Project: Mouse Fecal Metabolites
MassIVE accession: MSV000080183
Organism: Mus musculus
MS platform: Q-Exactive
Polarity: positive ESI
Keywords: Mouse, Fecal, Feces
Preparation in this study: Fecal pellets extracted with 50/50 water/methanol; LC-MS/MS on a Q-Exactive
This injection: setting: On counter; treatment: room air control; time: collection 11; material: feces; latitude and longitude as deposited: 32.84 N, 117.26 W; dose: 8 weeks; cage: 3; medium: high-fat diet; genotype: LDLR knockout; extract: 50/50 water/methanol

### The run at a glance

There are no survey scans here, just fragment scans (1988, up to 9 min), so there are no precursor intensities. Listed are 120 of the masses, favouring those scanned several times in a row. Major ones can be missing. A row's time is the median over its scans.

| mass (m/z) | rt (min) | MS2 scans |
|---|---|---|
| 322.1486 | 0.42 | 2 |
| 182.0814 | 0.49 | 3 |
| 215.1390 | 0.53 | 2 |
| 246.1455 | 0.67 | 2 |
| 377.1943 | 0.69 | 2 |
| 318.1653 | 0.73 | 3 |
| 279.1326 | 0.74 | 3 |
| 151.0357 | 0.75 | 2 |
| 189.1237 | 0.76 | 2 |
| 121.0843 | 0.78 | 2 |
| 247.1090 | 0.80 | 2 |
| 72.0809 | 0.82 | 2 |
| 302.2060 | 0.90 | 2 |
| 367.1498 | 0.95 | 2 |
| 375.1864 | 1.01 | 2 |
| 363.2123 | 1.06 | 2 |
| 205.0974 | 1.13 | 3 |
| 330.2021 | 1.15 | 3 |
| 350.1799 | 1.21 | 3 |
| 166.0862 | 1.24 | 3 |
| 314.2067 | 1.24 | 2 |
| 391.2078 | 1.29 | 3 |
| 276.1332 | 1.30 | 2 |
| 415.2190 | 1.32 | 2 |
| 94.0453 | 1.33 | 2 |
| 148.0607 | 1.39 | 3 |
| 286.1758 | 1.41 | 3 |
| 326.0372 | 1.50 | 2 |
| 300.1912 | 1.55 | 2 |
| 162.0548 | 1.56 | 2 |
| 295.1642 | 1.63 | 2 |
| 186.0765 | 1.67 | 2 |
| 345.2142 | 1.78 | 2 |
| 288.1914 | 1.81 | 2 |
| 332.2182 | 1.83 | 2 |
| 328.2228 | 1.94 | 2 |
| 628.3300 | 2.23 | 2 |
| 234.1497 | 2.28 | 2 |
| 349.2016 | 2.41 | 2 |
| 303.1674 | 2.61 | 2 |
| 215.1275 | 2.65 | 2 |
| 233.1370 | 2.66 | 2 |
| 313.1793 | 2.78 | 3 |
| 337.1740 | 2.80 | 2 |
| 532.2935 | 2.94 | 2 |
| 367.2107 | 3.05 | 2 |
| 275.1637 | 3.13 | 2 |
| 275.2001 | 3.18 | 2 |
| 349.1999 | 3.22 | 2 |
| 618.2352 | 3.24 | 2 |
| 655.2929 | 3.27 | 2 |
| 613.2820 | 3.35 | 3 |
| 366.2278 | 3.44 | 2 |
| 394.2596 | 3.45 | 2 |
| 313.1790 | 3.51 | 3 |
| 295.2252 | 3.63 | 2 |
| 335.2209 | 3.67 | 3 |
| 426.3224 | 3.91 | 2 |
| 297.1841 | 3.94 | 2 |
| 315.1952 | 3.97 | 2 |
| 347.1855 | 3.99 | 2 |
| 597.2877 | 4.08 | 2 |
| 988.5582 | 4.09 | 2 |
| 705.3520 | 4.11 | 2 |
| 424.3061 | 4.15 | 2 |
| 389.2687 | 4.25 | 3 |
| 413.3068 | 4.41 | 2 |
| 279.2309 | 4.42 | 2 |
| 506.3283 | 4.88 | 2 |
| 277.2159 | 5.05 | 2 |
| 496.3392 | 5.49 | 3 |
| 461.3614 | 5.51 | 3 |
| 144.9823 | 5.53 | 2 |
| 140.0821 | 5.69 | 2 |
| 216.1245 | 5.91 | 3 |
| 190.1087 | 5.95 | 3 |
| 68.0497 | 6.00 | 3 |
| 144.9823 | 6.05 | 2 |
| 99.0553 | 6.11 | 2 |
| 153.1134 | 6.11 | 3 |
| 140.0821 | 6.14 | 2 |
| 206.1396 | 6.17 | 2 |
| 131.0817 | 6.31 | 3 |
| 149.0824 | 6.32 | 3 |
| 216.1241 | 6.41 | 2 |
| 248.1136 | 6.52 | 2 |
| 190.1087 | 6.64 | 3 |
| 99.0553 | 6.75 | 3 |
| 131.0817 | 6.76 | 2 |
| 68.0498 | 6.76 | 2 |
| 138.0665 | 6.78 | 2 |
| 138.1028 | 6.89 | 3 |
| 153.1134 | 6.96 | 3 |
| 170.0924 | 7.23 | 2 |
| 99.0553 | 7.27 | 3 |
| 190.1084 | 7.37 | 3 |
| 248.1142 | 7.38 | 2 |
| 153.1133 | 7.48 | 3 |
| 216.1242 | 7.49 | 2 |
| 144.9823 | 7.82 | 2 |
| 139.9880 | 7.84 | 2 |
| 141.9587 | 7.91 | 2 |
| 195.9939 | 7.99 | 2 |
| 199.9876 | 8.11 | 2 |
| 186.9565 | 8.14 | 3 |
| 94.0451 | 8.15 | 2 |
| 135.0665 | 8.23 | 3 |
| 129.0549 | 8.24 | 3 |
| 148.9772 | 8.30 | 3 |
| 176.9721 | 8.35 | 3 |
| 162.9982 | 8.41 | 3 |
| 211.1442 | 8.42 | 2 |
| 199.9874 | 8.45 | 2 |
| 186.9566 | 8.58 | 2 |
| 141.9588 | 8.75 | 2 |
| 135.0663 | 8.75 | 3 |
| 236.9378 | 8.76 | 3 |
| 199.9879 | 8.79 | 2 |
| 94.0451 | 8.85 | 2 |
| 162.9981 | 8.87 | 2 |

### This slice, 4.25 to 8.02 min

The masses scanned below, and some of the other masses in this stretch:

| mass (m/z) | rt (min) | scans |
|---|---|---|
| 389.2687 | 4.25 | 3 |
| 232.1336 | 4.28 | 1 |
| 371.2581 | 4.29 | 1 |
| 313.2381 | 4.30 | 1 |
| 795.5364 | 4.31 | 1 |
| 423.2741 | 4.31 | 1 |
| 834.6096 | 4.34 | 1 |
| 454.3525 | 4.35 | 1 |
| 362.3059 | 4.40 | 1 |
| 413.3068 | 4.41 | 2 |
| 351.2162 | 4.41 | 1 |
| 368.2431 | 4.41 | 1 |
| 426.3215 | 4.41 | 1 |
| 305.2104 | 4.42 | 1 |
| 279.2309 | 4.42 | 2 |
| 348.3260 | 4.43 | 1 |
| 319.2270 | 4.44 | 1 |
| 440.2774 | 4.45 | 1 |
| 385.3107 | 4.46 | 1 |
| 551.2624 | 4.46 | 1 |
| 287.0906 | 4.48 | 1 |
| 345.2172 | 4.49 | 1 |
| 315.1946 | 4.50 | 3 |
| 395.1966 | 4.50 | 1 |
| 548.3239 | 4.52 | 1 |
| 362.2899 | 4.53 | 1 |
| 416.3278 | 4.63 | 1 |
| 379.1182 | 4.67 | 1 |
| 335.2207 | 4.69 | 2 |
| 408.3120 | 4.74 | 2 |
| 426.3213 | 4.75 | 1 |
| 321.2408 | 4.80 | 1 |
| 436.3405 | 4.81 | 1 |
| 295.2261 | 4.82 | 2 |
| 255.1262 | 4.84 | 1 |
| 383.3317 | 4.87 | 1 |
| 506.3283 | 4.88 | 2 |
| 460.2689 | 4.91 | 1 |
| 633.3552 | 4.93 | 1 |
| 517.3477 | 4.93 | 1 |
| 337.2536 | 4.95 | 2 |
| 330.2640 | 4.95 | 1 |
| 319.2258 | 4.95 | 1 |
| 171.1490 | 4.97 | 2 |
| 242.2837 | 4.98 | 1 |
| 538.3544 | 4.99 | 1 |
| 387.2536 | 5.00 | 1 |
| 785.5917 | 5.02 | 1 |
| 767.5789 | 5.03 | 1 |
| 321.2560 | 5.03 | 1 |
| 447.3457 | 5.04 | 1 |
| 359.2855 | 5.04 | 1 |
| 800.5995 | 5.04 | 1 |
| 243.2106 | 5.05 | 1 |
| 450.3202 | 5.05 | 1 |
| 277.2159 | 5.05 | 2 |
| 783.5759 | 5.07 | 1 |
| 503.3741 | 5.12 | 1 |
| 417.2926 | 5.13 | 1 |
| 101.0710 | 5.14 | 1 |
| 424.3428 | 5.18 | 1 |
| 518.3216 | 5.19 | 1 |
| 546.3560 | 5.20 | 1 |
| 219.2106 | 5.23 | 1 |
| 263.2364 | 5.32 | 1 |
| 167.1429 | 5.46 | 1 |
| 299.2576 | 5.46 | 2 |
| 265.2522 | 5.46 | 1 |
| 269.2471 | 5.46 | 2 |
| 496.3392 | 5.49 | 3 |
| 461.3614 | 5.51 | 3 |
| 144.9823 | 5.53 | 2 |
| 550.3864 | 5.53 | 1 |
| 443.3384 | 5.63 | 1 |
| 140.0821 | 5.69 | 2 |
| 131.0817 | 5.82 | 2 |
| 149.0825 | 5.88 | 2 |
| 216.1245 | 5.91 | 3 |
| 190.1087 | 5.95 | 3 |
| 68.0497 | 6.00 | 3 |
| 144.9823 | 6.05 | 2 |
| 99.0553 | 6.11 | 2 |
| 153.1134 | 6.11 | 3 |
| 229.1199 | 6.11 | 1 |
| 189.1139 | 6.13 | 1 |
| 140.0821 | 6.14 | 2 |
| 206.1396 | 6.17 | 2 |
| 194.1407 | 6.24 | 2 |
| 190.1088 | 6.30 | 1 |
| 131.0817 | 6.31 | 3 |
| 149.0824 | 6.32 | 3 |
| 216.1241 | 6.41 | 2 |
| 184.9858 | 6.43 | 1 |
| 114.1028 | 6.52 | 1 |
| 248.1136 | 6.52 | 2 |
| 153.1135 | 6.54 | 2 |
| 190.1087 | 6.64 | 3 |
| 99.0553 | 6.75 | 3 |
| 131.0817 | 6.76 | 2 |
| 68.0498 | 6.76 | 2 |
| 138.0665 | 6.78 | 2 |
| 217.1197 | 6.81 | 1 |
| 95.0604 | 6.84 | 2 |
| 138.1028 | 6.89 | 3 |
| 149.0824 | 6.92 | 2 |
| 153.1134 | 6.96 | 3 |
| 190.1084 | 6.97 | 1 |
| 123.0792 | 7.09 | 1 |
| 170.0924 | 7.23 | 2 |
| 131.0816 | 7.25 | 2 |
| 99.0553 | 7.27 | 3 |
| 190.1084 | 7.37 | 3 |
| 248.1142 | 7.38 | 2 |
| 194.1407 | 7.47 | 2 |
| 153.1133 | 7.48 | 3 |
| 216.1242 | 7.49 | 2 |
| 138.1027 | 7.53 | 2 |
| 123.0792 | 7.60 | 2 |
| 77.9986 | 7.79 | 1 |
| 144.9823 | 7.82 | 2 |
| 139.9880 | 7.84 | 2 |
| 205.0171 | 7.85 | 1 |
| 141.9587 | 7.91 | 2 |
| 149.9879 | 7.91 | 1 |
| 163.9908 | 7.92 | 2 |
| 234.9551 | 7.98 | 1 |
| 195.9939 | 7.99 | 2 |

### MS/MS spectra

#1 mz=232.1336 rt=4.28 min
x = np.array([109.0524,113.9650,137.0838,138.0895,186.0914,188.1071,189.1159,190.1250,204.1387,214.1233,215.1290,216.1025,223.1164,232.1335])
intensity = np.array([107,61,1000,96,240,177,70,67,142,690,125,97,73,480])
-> C14H18NO2+; most likely C14H17NO2 as [M+H]+. No structure assigned. Estimated probability 0.93.
Candidates for C14H17NO2 [M+H]+, with the chance of each: 3-(4-ethoxyanilino)cyclohex-2-en-1-one, CCOc1ccc(NC2=CC(=O)CCC2)cc1 (0.10); not listed (0.90)
Peak formulas, by exact mass: 186.0914 C12H12NO+; 188.1071 C12H14NO+; 204.1387 C13H18NO+; 214.1233 C14H16NO+; 216.1025 C13H14NO2+; 232.1335 C14H18NO2+ precursor

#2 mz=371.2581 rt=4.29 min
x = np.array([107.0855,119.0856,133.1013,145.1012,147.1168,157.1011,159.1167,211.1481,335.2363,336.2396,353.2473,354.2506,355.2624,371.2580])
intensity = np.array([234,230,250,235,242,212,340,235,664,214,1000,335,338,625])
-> Ion formula C24H35O3+; adduct and structure open. Estimated probability 1.00. Class: Steroids and steroid derivatives.
Peak formulas, by exact mass: 107.0855 C8H11+; 119.0856 C9H11+; 133.1013 C10H13+; 145.1012 C11H13+; 147.1168 C11H15+; 157.1011 C12H13+; 159.1167 C12H15+; 211.1481 C16H19+; 335.2363 C24H31O+; 353.2473 C24H33O2+; 371.2580 C24H35O3+ precursor

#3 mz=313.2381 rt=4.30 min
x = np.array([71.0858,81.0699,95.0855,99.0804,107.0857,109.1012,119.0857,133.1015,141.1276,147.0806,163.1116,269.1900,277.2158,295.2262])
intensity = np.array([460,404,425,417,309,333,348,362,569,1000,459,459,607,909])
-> Ion formula C18H33O4+; adduct and structure open. Estimated probability 1.00.
Peak formulas, by exact mass: 71.0858 C5H11+; 81.0699 C6H9+; 95.0855 C7H11+; 99.0804 C6H11O+; 107.0857 C8H11+; 109.1012 C8H13+; 119.0857 C9H11+; 133.1015 C10H13+; 141.1276 C9H17O+; 147.0806 C10H11O+; 163.1116 C11H15O+; 277.2158 C18H29O2+; 295.2262 C18H31O3+

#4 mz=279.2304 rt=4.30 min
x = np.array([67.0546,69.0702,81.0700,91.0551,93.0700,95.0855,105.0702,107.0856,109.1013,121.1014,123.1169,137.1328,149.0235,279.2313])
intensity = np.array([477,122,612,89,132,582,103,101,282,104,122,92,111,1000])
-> Ion formula C18H31O2+; adduct and structure open. Estimated probability 1.00. Class: Fatty Acyls.
Peak formulas, by exact mass: 67.0546 C5H7+; 69.0702 C5H9+; 81.0700 C6H9+; 91.0551 C7H7+; 93.0700 C7H9+; 95.0855 C7H11+; 105.0702 C8H9+; 107.0856 C8H11+; 109.1013 C8H13+; 121.1014 C9H13+; 123.1169 C9H15+; 137.1328 C10H17+; 279.2313 C18H31O2+ precursor

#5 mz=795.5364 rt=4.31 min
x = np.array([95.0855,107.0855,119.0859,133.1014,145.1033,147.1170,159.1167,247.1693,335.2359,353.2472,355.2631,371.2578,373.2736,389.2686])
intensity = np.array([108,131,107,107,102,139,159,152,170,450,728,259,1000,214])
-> Small ions: 159.1167 C12H15+, 147.1170 C11H15+, 133.1014 C10H13+, 119.0859 C9H11+, 107.0855 C8H11+, 95.0855 C7H11+.

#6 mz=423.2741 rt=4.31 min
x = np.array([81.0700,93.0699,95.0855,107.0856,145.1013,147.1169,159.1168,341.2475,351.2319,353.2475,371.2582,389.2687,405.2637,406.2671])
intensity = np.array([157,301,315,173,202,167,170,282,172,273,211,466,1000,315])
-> Ion formula C24H39O6+; adduct and structure open. Estimated probability 0.97.
Peak formulas, by exact mass: 81.0700 C6H9+; 93.0699 C7H9+; 95.0855 C7H11+; 107.0856 C8H11+; 145.1013 C11H13+; 147.1169 C11H15+; 159.1168 C12H15+; 341.2475 C23H33O2+; 351.2319 C24H31O2+; 405.2637 C24H37O5+

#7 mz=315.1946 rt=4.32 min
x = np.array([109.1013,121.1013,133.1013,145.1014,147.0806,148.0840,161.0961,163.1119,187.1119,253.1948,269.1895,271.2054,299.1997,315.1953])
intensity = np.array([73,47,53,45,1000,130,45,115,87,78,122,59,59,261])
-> C20H27O3+; most likely C20H26O3 as [M+H]+. No structure assigned. Estimated probability 0.76.
Candidates for C20H26O3 [M+H]+, with the chance of each: CC(C)c1ccc2c(c1)C(=O)CC1C(C)(C(=O)O)CCCC21C (0.30); C=C(C)c1ccc2c(c1)CCC1C(C)(CCCC1(C)C(=O)O)O2 (0.04); 12-Oxograndiflorenic acid, C=C1CC23CCC4C(C)(C(=O)O)CCCC4(C)C2=CC(=O)C1C3 (0.03); not listed (0.63)
Peak formulas, by exact mass: 109.1013 C8H13+; 121.1013 C9H13+; 133.1013 C10H13+; 145.1014 C11H13+; 147.0806 C10H11O+; 161.0961 C11H13O+; 163.1119 C11H15O+; 187.1119 C13H15O+; 253.1948 C19H25+; 269.1895 C19H25O+; 271.2054 C19H27O+; 315.1953 C20H27O3+ precursor

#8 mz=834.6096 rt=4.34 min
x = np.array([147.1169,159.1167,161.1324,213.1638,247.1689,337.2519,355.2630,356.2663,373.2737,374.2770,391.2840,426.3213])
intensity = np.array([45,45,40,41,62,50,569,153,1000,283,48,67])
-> Ion formula C48H84NO10+; adduct and structure open. Estimated probability 0.95.
Peak formulas, by exact mass: 147.1169 C11H15+; 159.1167 C12H15+; 161.1324 C12H17+; 213.1638 C16H21+; 247.1689 C16H23O2+; 337.2519 C24H33O+; 355.2630 C24H35O2+; 373.2737 C24H37O3+; 391.2840 C24H39O4+; 426.3213 C24H44NO5+

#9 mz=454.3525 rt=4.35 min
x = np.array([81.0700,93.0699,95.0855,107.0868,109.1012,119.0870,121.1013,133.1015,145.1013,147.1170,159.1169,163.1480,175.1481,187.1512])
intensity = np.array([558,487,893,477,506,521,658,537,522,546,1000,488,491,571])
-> Tentative composition C26H48NO5+. Estimated probability 0.88.
Peak formulas, by exact mass: 81.0700 C6H9+; 93.0699 C7H9+; 95.0855 C7H11+; 107.0868 C8H11+; 109.1012 C8H13+; 121.1013 C9H13+; 133.1015 C10H13+; 145.1013 C11H13+; 147.1170 C11H15+; 159.1169 C12H15+; 163.1480 C12H19+; 175.1481 C13H19+

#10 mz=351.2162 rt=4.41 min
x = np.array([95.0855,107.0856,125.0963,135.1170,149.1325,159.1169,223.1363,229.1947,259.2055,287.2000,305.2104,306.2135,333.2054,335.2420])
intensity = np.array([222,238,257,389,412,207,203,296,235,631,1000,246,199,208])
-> C20H31O5+; most likely C20H30O5 as [M+H]+. No structure assigned. Estimated probability 0.95.
Peak formulas, by exact mass: 95.0855 C7H11+; 107.0856 C8H11+; 125.0963 C8H13O+; 135.1170 C10H15+; 149.1325 C11H17+; 159.1169 C12H15+; 229.1947 C17H25+; 259.2055 C18H27O+; 287.2000 C19H27O2+; 305.2104 C19H29O3+; 333.2054 C20H29O4+

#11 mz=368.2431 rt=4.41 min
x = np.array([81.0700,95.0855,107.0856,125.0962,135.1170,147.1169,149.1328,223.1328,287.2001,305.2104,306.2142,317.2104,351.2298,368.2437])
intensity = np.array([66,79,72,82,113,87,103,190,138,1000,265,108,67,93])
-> Comes out with scan 10, and together they fit one molecule, C20H30O5, as [M+H]+ there and [M+NH4]+ here. The ion is then C20H34NO5+.
Peak formulas, by exact mass: 81.0700 C6H9+; 95.0855 C7H11+; 107.0856 C8H11+; 125.0962 C8H13O+; 135.1170 C10H15+; 147.1169 C11H15+; 149.1328 C11H17+; 223.1328 C13H19O3+; 287.2001 C19H27O2+; 305.2104 C19H29O3+; 368.2437 C20H34NO5+ precursor

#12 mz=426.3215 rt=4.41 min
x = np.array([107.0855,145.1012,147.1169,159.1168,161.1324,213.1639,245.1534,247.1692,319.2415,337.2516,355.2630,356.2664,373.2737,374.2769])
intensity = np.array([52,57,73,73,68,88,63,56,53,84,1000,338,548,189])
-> C24H40O5, seen as [M+NH4]+. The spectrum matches cholic acid, CC(CCC(=O)O)C1CCC2C3C(O)CC4CC(O)CCC4(C)C3CC(O)C12C (MSI level 2). Compound class: Steroids and steroid derivatives.
Peak formulas, by exact mass: 107.0855 C8H11+; 145.1012 C11H13+; 147.1169 C11H15+; 159.1168 C12H15+; 161.1324 C12H17+; 213.1639 C16H21+; 337.2516 C24H33O+; 355.2630 C24H35O2+; 373.2737 C24H37O3+

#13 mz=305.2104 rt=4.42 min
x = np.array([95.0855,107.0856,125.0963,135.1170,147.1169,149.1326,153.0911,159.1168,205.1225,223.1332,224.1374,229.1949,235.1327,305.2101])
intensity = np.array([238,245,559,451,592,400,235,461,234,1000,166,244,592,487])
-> Ion formula C19H29O3+; adduct and structure open. Estimated probability 1.00.
Peak formulas, by exact mass: 95.0855 C7H11+; 107.0856 C8H11+; 125.0963 C8H13O+; 135.1170 C10H15+; 147.1169 C11H15+; 149.1326 C11H17+; 153.0911 C9H13O2+; 159.1168 C12H15+; 205.1225 C13H17O2+; 223.1332 C13H19O3+; 229.1949 C17H25+; 235.1327 C14H19O3+; 305.2101 C19H29O3+ precursor

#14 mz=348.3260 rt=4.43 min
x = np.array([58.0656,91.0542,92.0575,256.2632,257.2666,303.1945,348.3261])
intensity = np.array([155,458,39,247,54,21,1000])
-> C23H42NO+; most likely C23H42NO as [M]+. No structure assigned. Estimated probability 0.93. Class: Benzene and substituted derivatives.
Candidates for C23H42NO [M]+, with the chance of each: C[N+](C)(CCCCCCCCCCCCCCO)Cc1ccccc1 (in silico) (0.18); not listed (0.82)
Peak formulas, by exact mass: 58.0656 C3H8N+; 91.0542 C7H7+; 256.2632 C16H34NO+; 348.3261 C23H42NO+ precursor

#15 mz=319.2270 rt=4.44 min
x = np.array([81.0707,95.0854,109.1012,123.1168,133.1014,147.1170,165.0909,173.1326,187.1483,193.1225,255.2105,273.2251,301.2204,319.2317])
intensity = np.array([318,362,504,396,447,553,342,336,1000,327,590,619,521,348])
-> Ion formula C20H31O3+; adduct and structure open. Estimated probability 1.00.
Peak formulas, by exact mass: 81.0707 C6H9+; 95.0854 C7H11+; 109.1012 C8H13+; 123.1168 C9H15+; 133.1014 C10H13+; 147.1170 C11H15+; 165.0909 C10H13O2+; 173.1326 C13H17+; 187.1483 C14H19+; 193.1225 C12H17O2+; 255.2105 C19H27+

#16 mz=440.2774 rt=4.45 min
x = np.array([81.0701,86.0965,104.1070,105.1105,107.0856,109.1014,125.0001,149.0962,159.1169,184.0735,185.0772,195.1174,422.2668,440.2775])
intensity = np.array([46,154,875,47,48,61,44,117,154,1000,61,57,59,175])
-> LPC 12:0, C20H42NO7P, [M+H]+; lysophosphatidylcholine by its class-specific fragments.
Peak formulas, by exact mass: 81.0701 C6H9+; 86.0965 C5H12N+; 104.1070 C5H14NO+; 107.0856 C8H11+; 109.1014 C8H13+; 125.0001 C2H6O4P+; 149.0962 C10H13O+; 159.1169 C12H15+; 184.0735 C5H15NO4P+; 195.1174 C15H15+; 422.2668 C20H41NO6P+; 440.2775 C20H43NO7P+ precursor

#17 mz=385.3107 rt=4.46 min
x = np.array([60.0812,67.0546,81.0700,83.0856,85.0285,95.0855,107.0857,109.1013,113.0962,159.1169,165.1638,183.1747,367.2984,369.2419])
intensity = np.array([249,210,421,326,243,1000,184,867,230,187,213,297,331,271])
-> Ion formula C26H41O2+; adduct and structure open. Estimated probability 1.00. Class: Steroids and steroid derivatives.
Peak formulas, by exact mass: 67.0546 C5H7+; 81.0700 C6H9+; 83.0856 C6H11+; 85.0285 C4H5O2+; 95.0855 C7H11+; 107.0857 C8H11+; 109.1013 C8H13+; 113.0962 C7H13O+; 159.1169 C12H15+; 165.1638 C12H21+; 183.1747 C12H23O+; 367.2984 C26H39O+

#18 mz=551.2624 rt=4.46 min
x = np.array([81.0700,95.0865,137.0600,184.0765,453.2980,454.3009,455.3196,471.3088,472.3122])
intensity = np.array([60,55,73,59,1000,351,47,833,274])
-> C27H44NaO8S+; most likely C27H44O8S as [M+Na]+. No structure assigned. Estimated probability 0.91. Class: Steroids and steroid derivatives.
Peak formulas, by exact mass: 81.0700 C6H9+; 95.0865 C7H11+; 137.0600 C8H9O2+; 453.2980 C27H42NaO4+; 471.3088 C27H44NaO5+

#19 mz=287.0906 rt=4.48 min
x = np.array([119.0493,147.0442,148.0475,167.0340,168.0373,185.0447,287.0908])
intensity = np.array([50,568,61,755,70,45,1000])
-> [M+H]+, C16H14O5, COc1cc(O)c2c(c1)OC(c1ccc(O)cc1)CC2=O, Sakuranetin [level 2] No standard was run, so an isomer is possible. (Flavonoids).
Peak formulas, by exact mass: 119.0493 C8H7O+; 147.0442 C9H7O2+; 167.0340 C8H7O4+; 287.0908 C16H15O5+ precursor

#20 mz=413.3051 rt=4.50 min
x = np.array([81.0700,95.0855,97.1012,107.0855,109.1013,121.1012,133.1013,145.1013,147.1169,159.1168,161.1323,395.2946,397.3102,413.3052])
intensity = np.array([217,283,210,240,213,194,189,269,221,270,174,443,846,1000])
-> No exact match. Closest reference: Latimerol, CC(CCCC(CO)CO)C1CCC2C3C(O)CC4CC(O)CCC4(C)C3CC(O)C12C ([M+H-2H2O]+ 417.3363), shifted by -4.0313 (-H4). (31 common, 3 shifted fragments) That gives C27H41O3+. The link is tentative.
Peak formulas, by exact mass: 95.0855 C7H11+; 107.0855 C8H11+; 109.1013 C8H13+; 121.1012 C9H13+; 133.1013 C10H13+; 145.1013 C11H13+; 147.1169 C11H15+; 159.1168 C12H15+; 161.1323 C12H17+; 395.2946 C27H39O2+; 413.3052 C27H41O3+ precursor

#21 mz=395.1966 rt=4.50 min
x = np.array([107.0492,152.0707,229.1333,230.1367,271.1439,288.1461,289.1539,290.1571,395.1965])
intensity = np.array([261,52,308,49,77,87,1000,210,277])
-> C23H27N2O4+; most likely C23H26N2O4 as [M+H]+. No structure assigned. Estimated probability 0.97.
Peak formulas, by exact mass: 107.0492 C7H7O+; 152.0707 C8H10NO2+; 229.1333 C14H17N2O+; 271.1439 C16H19N2O2+; 289.1539 C16H21N2O3+; 395.1965 C23H27N2O4+ precursor

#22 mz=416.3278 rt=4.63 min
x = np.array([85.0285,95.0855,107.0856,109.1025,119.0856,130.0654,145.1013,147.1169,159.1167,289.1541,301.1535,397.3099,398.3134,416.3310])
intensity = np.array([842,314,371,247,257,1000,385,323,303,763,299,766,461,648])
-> Tentative composition C27H43O3+. The selected precursor is its M+1 isotope peak. Estimated probability 0.60.

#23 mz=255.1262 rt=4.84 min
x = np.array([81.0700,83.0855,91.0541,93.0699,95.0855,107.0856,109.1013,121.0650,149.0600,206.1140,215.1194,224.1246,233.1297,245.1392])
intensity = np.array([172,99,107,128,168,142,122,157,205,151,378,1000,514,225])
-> Small ions: 109.1013 C8H13+, 107.0856 C8H11+, 95.0855 C7H11+, 93.0699 C7H9+, 91.0541 C7H7+, 83.0855 C6H11+, 81.0700 C6H9+.

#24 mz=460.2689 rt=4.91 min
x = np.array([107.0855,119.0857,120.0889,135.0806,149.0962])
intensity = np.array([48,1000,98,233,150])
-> Small ions: 119.0857 C9H11+. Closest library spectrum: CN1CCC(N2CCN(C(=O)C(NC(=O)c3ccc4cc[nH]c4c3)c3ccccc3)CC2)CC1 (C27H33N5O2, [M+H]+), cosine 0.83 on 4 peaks; too weak to name it.

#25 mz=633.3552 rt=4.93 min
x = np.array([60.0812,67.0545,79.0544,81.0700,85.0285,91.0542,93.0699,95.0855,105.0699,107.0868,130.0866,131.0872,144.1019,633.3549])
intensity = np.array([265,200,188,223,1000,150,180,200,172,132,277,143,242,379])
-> Small ions: 107.0868 C8H11+, 105.0699 C8H9+, 95.0855 C7H11+, 93.0699 C7H9+, 91.0542 C7H7+, 85.0285 C4H5O2+, 81.0700 C6H9+, 79.0544 C6H7+, 67.0545 C5H7+, 60.0812 C3H10N+.

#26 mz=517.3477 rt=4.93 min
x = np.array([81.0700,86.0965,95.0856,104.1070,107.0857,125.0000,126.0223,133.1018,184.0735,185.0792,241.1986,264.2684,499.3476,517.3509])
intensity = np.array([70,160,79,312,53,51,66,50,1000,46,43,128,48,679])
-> Small ions: 107.0857 C8H11+, 104.1070 C5H14NO+, 95.0856 C7H11+, 86.0965 C5H12N+, 81.0700 C6H9+.

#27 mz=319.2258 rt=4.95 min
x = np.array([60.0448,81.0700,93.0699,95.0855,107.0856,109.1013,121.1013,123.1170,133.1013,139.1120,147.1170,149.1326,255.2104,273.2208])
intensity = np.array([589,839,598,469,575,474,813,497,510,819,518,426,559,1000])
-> C20H31O3+; most likely C20H30O3 as [M+H]+. No structure assigned. Estimated probability 0.72. Class: Prenol lipids.
Candidates, with the chance of each: Steviol, C=C1CC23CCC4C(C)(C(=O)O)CCCC4(C)C2CCC1(O)C3 as [M+H]+ (0.10); Isosteviol, CC12CCC3C(CCC4C(C)(C(=O)O)CCCC34C)(CC1=O)C2 as [M+H]+ (0.08); C=C1CCC2C(C)(C(=O)O)CCCC2(C)C1CCC(=CCO)CO as [M+H-H2O]+ (0.06); C=C1CCC2C(C)(C(=O)O)CCCC2(C)C1CCC1=CCOC1 as [M+H]+ (0.03); not listed (0.73)
Peak formulas, by exact mass: 81.0700 C6H9+; 93.0699 C7H9+; 95.0855 C7H11+; 107.0856 C8H11+; 109.1013 C8H13+; 121.1013 C9H13+; 123.1170 C9H15+; 133.1013 C10H13+; 139.1120 C9H15O+; 147.1170 C11H15+; 149.1326 C11H17+; 255.2104 C19H27+; 273.2208 C19H29O+

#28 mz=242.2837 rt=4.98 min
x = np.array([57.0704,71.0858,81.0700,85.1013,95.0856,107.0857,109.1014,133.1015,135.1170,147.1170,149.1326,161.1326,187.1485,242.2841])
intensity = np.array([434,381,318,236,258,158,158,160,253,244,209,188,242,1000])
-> Ion formula C16H36N+; adduct and structure open. This scan alone may not settle the call.

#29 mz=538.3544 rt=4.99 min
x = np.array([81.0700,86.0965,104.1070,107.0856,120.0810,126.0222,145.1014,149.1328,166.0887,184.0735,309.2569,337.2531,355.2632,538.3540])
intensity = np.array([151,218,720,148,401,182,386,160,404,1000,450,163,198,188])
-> Small ions: 149.1328 C11H17+, 145.1014 C11H13+, 120.0810 C8H10N+, 107.0856 C8H11+, 104.1070 C5H14NO+, 86.0965 C5H12N+, 81.0700 C6H9+.

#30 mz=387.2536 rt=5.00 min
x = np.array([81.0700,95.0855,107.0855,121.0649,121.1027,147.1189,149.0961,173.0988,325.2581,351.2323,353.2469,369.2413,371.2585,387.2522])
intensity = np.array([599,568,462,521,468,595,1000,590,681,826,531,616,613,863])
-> Tentative composition C24H35O4+. Estimated probability 0.89. Class: Steroids and steroid derivatives.
Candidates for C24H34O4 [M+H]+, with the chance of each: CC(CCC(=O)O)C1CCC2C3CC(=O)C4=CC(=O)CCC4(C)C3CCC12C (in silico) (0.10); CC(CCC(=O)O)C1CCC2C3C(=O)C=C4C=C(O)CCC4(C)C3CCC12C (0.07); not listed (0.83)
Peak formulas, by exact mass: 81.0700 C6H9+; 95.0855 C7H11+; 107.0855 C8H11+; 121.0649 C8H9O+; 149.0961 C10H13O+; 351.2323 C24H31O2+; 369.2413 C24H33O3+; 387.2522 C24H35O4+ precursor

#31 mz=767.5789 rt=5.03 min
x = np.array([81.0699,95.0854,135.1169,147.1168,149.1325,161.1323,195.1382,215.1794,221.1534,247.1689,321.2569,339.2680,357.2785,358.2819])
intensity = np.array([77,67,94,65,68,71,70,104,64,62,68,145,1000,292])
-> [M+H]+ of C48H78O7; a weak lead is CC(CCC(=O)OC1CCC2(C)C(CCC3C2CC(O)C2(C)C(C(C)CCC(=O)O)CCC32)C1)C1CCC2C3CCC4CC(O)CCC4(C)C3CC(O)C12C or something close to it. Estimated probability 0.51. Class: Steroids and steroid derivatives.
Peak formulas, by exact mass: 81.0699 C6H9+; 95.0854 C7H11+; 135.1169 C10H15+; 147.1168 C11H15+; 149.1325 C11H17+; 161.1323 C12H17+; 195.1382 C12H19O2+; 215.1794 C16H23+; 221.1534 C14H21O2+; 247.1689 C16H23O2+; 321.2569 C24H33+; 339.2680 C24H35O+; 357.2785 C24H37O2+

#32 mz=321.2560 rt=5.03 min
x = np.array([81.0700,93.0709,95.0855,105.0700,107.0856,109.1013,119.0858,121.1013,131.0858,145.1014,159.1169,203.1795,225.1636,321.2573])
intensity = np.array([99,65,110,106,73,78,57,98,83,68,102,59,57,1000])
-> Tentative composition C24H33+. This spectrum alone may not be enough to confirm it. Estimated probability 0.57.
Candidates for C24H36O2 [M+H-2H2O]+, with the chance of each: CC12CCC(O)CC1=CC(O)C1C2CCC2(C)C(C3=CCCC3)CCC12 (0.20); CC#CC(C)(O)C1CCC2C3CC=C4CC(O)CCC4(C)C3CCC21C (0.04); CC12CCC(C3=CCCC3)CC1=CC(O)C1C2CCC2(C)C(O)CCC12 (0.04); not listed (0.72)
Peak formulas, by exact mass: 81.0700 C6H9+; 93.0709 C7H9+; 95.0855 C7H11+; 105.0700 C8H9+; 107.0856 C8H11+; 109.1013 C8H13+; 119.0858 C9H11+; 121.1013 C9H13+; 131.0858 C10H11+; 145.1014 C11H13+; 159.1169 C12H15+; 203.1795 C15H23+; 225.1636 C17H21+; 321.2573 C24H33+ precursor

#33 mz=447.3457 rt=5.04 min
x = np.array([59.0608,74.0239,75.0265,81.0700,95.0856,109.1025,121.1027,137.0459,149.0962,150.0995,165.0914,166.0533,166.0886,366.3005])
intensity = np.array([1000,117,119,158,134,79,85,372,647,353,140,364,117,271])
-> Ion formula C28H47O4+; adduct and structure open. This scan alone may not settle the call. Some main peaks are unassigned, so the spectrum may be mixed.

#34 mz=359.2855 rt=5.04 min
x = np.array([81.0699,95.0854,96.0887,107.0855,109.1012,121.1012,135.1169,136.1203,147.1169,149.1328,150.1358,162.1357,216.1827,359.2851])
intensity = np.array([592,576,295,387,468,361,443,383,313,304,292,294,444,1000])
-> Small ions: 149.1328 C11H17+, 147.1169 C11H15+, 135.1169 C10H15+, 121.1012 C9H13+, 109.1012 C8H13+, 107.0855 C8H11+, 95.0854 C7H11+, 81.0699 C6H9+.

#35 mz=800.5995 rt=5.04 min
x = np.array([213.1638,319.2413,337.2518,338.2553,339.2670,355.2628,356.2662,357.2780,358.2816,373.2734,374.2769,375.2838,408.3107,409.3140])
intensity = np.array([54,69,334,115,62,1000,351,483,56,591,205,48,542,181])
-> Tentative composition C48H82NO8+. Another ion of the same compound would help confirm this. Estimated probability 0.52.
Peak formulas, by exact mass: 213.1638 C16H21+; 319.2413 C24H31+; 337.2518 C24H33O+; 339.2670 C24H35O+; 355.2628 C24H35O2+; 357.2780 C24H37O2+; 373.2734 C24H37O3+; 408.3107 C24H42NO4+

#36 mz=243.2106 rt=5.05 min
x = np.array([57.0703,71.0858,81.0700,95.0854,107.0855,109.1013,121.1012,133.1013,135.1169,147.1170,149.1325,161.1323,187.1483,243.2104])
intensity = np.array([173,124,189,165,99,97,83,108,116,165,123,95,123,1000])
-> Neutral losses: C4H8 to 187.1483. Small ions: 161.1323 C12H17+, 149.1325 C11H17+, 147.1170 C11H15+, 135.1169 C10H15+, 133.1013 C10H13+, 121.1012 C9H13+, 109.1013 C8H13+, 107.0855 C8H11+, 95.0854 C7H11+, 81.0700 C6H9+, 71.0858 C5H11+, 57.0703 C4H9+.

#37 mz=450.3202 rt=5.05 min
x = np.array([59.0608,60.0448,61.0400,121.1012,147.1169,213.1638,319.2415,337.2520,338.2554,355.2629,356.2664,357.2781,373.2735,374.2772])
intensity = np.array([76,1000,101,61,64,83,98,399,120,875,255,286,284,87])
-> Tentative composition C26H44NO5+. Estimated probability 0.90. Class: Steroids and steroid derivatives.
Peak formulas, by exact mass: 121.1012 C9H13+; 147.1169 C11H15+; 213.1638 C16H21+; 319.2415 C24H31+; 337.2520 C24H33O+; 355.2629 C24H35O2+; 357.2781 C24H37O2+; 373.2735 C24H37O3+

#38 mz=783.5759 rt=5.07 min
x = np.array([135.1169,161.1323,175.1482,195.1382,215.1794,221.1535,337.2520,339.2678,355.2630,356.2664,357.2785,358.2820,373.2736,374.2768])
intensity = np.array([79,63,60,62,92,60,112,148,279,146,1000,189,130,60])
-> [M+H]+ of C48H78O8; a weak lead is CC(CCC(=O)O)C1CCC2C3C(O)CC4CC(OC(=O)CCC(C)C5CCC6C7C(O)CC8CC(O)CCC8(C)C7CC(O)C56C)CCC4(C)C3CCC12C or something close to it. Estimated probability 0.51.
Candidates for C48H78O8 [M+H]+, with the chance of each: CC(CCC(=O)O)C1CCC2C3C(O)CC4CC(OC(=O)CCC(C)C5CCC6C7C(O)CC8CC(O)CCC8(C)C7CC(O)C56C)CCC4(C)C3CCC12C (0.38); CC(CCC(=O)OC1CCC2(C)C(C1)CC(O)C1C2CC(O)C2(C)C(C(C)CCC(=O)O)CCC12)C1CCC2C3CCC4CC(O)CCC4(C)C3CC(O)C12C (0.10); CC(CCC(=O)OC1CCC2(C)C(C1)CC(O)C1C2CC(O)C2(C)C(C(C)CCC(=O)O)CCC12)C1CCC2C3C(O)CC4CC(O)CCC4(C)C3CCC12C (0.07); not listed (0.45)
Peak formulas, by exact mass: 135.1169 C10H15+; 161.1323 C12H17+; 175.1482 C13H19+; 195.1382 C12H19O2+; 215.1794 C16H23+; 221.1535 C14H21O2+; 337.2520 C24H33O+; 339.2678 C24H35O+; 355.2630 C24H35O2+; 357.2785 C24H37O2+; 373.2736 C24H37O3+

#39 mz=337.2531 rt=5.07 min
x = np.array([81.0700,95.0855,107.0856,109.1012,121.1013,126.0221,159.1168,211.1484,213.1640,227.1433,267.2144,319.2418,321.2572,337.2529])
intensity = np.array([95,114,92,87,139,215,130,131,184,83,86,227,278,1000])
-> Neutral losses: H2O to 319.2418. Small ions: 159.1168 C12H15+, 121.1013 C9H13+, 109.1012 C8H13+, 107.0856 C8H11+, 95.0855 C7H11+, 81.0700 C6H9+.

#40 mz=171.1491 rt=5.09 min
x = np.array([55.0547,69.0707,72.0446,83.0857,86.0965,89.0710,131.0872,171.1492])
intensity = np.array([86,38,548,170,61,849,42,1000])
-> C9H19N2O+; most likely C9H18N2O as [M+H]+. No structure assigned. Estimated probability 0.88.
Candidates for C9H18N2O [M+H]+, with the chance of each: 3-Cyclohexyl-1,1-dimethylurea, CN(C)C(=O)NC1CCCCC1 (0.16); not listed (0.84)
Peak formulas, by exact mass: 55.0547 C4H7+; 69.0707 C5H9+; 72.0446 C3H6NO+; 83.0857 C6H11+; 86.0965 C5H12N+; 89.0710 C3H9N2O+; 171.1492 C9H19N2O+ precursor

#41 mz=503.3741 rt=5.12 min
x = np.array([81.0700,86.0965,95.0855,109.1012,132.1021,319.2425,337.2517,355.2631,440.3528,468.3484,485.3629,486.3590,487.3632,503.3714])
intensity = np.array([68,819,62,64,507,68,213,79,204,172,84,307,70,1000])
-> Neutral losses: H2O to 485.3629. Small ions: 109.1012 C8H13+, 95.0855 C7H11+, 86.0965 C5H12N+, 81.0700 C6H9+.

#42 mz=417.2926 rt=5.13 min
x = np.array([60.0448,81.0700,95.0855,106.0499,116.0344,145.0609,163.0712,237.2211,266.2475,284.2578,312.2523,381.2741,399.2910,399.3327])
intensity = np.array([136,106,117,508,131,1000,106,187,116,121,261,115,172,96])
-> C21H41N2O6+; most likely C21H40N2O6 as [M+H]+. No structure assigned. This scan alone may not settle the call. Estimated probability 0.74.
Candidates for C21H40N2O6 [M+H]+, with the chance of each: CCCCCCCCCCCCCC(O)CC(=O)NCC(=O)NC(CO)C(=O)O (in silico) (0.11); CC(C)CCCCCCCCCCC(O)CC(=O)NCC(=O)NC(CO)C(=O)O (in silico) (0.04); not listed (0.85)
Peak formulas, by exact mass: 60.0448 C2H6NO+; 81.0700 C6H9+; 95.0855 C7H11+; 106.0499 C3H8NO3+; 116.0344 C4H6NO3+; 145.0609 C5H9N2O3+; 163.0712 C5H11N2O4+; 237.2211 C16H29O+; 266.2475 C17H32NO+; 284.2578 C17H34NO2+; 312.2523 C18H34NO3+; 381.2741 C21H37N2O4+

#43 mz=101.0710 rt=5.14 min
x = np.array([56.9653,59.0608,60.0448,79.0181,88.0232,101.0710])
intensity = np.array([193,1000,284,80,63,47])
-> C4H9N2O+; most likely C4H8N2O as [M+H]+. No structure assigned. Estimated probability 0.79.
Candidates for C4H8N2O [M+H]+, with the chance of each: N-(1-aminoethenyl)acetamide, C=C(N)NC(C)=O (0.19); N-(methyliminomethyl)acetamide, CN=CNC(C)=O (0.07); not listed (0.74)
Peak formulas, by exact mass: 59.0608 C2H7N2+; 60.0448 C2H6NO+; 101.0710 C4H9N2O+ precursor

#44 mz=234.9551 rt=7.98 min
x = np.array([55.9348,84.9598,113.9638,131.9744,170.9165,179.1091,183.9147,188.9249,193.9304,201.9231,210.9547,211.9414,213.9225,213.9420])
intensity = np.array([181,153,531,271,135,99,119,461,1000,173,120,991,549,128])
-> Reads as inorganic or metal-containing ion. Estimated probability 0.80.

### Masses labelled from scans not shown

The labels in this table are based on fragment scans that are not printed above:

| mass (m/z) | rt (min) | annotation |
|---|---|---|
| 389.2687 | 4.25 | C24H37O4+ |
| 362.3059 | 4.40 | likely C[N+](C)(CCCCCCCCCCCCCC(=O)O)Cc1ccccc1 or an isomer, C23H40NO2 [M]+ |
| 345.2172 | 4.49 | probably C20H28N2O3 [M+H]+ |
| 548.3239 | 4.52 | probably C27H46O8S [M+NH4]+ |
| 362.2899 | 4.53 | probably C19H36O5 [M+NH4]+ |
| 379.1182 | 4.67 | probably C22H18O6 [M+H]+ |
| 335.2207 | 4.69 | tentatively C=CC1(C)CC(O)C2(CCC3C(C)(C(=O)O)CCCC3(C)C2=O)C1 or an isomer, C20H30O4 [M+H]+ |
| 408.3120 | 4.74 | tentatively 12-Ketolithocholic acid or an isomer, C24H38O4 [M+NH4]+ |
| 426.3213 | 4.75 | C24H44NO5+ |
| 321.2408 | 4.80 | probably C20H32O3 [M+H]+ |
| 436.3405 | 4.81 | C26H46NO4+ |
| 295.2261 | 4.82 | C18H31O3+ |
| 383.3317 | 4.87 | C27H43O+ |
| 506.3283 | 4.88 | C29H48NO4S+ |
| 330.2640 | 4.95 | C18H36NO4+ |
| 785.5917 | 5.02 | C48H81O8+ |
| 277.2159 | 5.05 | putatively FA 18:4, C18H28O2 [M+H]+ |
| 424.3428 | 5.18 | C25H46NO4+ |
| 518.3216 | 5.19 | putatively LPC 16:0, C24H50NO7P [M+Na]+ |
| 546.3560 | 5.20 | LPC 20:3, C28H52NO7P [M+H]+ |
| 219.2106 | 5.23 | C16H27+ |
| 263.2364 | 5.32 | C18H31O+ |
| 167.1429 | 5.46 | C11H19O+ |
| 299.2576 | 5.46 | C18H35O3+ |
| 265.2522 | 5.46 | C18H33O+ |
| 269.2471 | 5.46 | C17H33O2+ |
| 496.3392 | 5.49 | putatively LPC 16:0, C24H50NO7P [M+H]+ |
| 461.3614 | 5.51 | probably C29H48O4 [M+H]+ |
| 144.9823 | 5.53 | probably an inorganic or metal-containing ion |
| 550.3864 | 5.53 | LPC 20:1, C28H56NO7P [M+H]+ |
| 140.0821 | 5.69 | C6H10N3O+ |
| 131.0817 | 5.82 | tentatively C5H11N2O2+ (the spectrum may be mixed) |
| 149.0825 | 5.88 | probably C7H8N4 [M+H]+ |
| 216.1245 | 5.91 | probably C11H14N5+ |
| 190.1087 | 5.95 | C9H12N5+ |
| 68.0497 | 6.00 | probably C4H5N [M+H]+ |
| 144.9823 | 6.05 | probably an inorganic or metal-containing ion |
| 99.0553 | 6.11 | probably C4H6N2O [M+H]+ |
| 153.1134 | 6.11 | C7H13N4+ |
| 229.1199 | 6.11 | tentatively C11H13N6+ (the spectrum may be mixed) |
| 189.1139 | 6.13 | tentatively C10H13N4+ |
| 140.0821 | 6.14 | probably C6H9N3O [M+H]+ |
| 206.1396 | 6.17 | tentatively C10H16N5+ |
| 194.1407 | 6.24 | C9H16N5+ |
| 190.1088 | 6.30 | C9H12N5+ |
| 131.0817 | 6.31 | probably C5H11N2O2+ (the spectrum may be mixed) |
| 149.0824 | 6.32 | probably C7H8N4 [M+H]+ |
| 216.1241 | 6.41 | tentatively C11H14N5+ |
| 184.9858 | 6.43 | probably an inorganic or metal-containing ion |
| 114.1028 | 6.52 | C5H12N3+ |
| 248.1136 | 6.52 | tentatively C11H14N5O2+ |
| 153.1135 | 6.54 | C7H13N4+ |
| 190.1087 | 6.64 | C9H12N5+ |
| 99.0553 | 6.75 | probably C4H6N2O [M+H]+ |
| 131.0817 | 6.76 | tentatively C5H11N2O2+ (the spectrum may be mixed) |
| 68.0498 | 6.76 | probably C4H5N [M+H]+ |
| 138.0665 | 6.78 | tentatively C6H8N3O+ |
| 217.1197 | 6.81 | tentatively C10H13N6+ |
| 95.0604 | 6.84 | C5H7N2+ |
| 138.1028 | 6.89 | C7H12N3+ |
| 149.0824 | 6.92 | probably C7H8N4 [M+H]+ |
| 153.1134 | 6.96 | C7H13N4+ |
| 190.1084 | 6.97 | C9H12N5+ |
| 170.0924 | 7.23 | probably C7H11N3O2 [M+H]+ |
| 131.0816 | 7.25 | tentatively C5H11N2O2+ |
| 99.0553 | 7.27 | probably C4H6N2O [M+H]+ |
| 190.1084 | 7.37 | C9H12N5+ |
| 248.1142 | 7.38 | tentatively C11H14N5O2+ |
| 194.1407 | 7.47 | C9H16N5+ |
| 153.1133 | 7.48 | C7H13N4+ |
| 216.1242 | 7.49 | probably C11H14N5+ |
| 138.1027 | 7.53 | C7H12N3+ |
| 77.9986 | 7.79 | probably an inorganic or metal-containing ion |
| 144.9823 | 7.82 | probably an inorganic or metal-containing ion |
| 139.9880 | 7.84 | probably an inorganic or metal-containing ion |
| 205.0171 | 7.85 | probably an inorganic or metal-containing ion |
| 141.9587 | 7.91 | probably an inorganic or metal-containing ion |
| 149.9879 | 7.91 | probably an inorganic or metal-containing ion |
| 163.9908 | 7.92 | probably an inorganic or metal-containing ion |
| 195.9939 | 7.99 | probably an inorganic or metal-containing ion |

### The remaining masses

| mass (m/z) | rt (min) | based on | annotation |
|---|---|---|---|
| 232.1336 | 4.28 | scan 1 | probably C14H17NO2 [M+H]+ |
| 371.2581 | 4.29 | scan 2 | C24H35O3+ |
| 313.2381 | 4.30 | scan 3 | C18H33O4+ |
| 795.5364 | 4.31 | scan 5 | unknown |
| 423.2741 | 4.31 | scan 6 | C24H39O6+ |
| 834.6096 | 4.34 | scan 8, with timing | probably [2M+NH4]+ of the molecule that gives 426.3215 (putatively cholic acid) |
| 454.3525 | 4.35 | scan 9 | tentatively C26H48NO5+ |
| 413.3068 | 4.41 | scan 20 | C27H41O3+ |
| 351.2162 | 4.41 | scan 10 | probably C20H30O5 [M+H]+ |
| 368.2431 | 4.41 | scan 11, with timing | probably [M+NH4]+ of the molecule that gives 351.2162 (C20H30O5) |
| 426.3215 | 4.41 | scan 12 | putatively cholic acid, C24H40O5 [M+NH4]+ |
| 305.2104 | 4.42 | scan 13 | C19H29O3+ |
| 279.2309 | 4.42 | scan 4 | C18H31O2+ |
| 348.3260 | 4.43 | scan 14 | probably C23H42NO [M]+ |
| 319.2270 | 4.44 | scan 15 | C20H31O3+ |
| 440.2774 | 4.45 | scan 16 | LPC 12:0, C20H42NO7P [M+H]+ |
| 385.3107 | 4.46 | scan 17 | C26H41O2+ |
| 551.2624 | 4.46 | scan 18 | probably C27H44O8S [M+Na]+ |
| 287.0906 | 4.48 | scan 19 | putatively Sakuranetin, C16H14O5 [M+H]+ |
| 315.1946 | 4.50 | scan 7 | probably C20H26O3 [M+H]+ |
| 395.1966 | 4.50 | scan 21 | probably C23H26N2O4 [M+H]+ |
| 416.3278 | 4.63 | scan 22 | perhaps an isotope peak of C27H43O3+ |
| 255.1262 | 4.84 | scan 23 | unknown |
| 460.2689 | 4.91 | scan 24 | unknown |
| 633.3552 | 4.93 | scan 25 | unknown |
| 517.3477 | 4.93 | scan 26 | unknown |
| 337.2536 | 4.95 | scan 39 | unknown |
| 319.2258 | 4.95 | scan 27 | probably C20H30O3 [M+H]+ |
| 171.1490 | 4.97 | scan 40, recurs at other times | probably C9H18N2O [M+H]+ (perhaps background, or a peak's tail) |
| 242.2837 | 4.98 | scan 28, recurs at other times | probably C16H36N+ (perhaps background, or a peak's tail) |
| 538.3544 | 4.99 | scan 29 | unknown |
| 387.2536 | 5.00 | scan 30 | tentatively C24H35O4+ |
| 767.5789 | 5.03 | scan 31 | tentatively CC(CCC(=O)OC1CCC2(C)C(CCC3C2CC(O)C2(C)C(C(C)CCC(=O)O)CCC32)C1)C1CCC2C3CCC4CC(O)CCC4(C)C3CC(O)C12C or an isomer, C48H78O7 [M+H]+ |
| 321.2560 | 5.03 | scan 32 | tentatively C24H33+ |
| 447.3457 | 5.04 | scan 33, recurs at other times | probably C28H47O4+ (the spectrum may be mixed) (perhaps background, or a peak's tail) |
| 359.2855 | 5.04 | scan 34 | unknown |
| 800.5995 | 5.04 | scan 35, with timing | probably [M+NH4]+ of the molecule that gives 783.5759 (C48H78O8) |
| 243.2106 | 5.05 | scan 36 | unknown |
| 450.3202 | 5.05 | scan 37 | tentatively C26H44NO5+ |
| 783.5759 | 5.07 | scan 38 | tentatively CC(CCC(=O)O)C1CCC2C3C(O)CC4CC(OC(=O)CCC(C)C5CCC6C7C(O)CC8CC(O)CCC8(C)C7CC(O)C56C)CCC4(C)C3CCC12C or an isomer, C48H78O8 [M+H]+ |
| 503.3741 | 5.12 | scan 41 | unknown |
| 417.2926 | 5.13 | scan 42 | probably C21H40N2O6 [M+H]+ |
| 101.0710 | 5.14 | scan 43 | probably C4H8N2O [M+H]+ |
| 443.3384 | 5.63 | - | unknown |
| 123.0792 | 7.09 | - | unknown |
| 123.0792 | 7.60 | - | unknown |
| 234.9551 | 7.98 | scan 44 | probably an inorganic or metal-containing ion |

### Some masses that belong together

- At 4.41 min, 2 masses probably come from one molecule, C20H30O5: 351.2162 [M+H]+ and 368.2431 [M+NH4]+.
- At 4.41 min, 2 masses probably come from one molecule, putatively cholic acid (C24H40O5): 426.3215 [M+NH4]+ and 834.6096 [2M+NH4]+.
- At 5.07 min, 2 masses probably come from one molecule, tentatively CC(CCC(=O)O)C1CCC2C3C(O)CC4CC(OC(=O)CCC(C)C5CCC6C7C(O)CC8CC(O)CCC8(C)C7CC(O)C56C)CCC4(C)C3CCC12C or an isomer (C48H78O8): 783.5759 [M+H]+ and 800.5995 [M+NH4]+.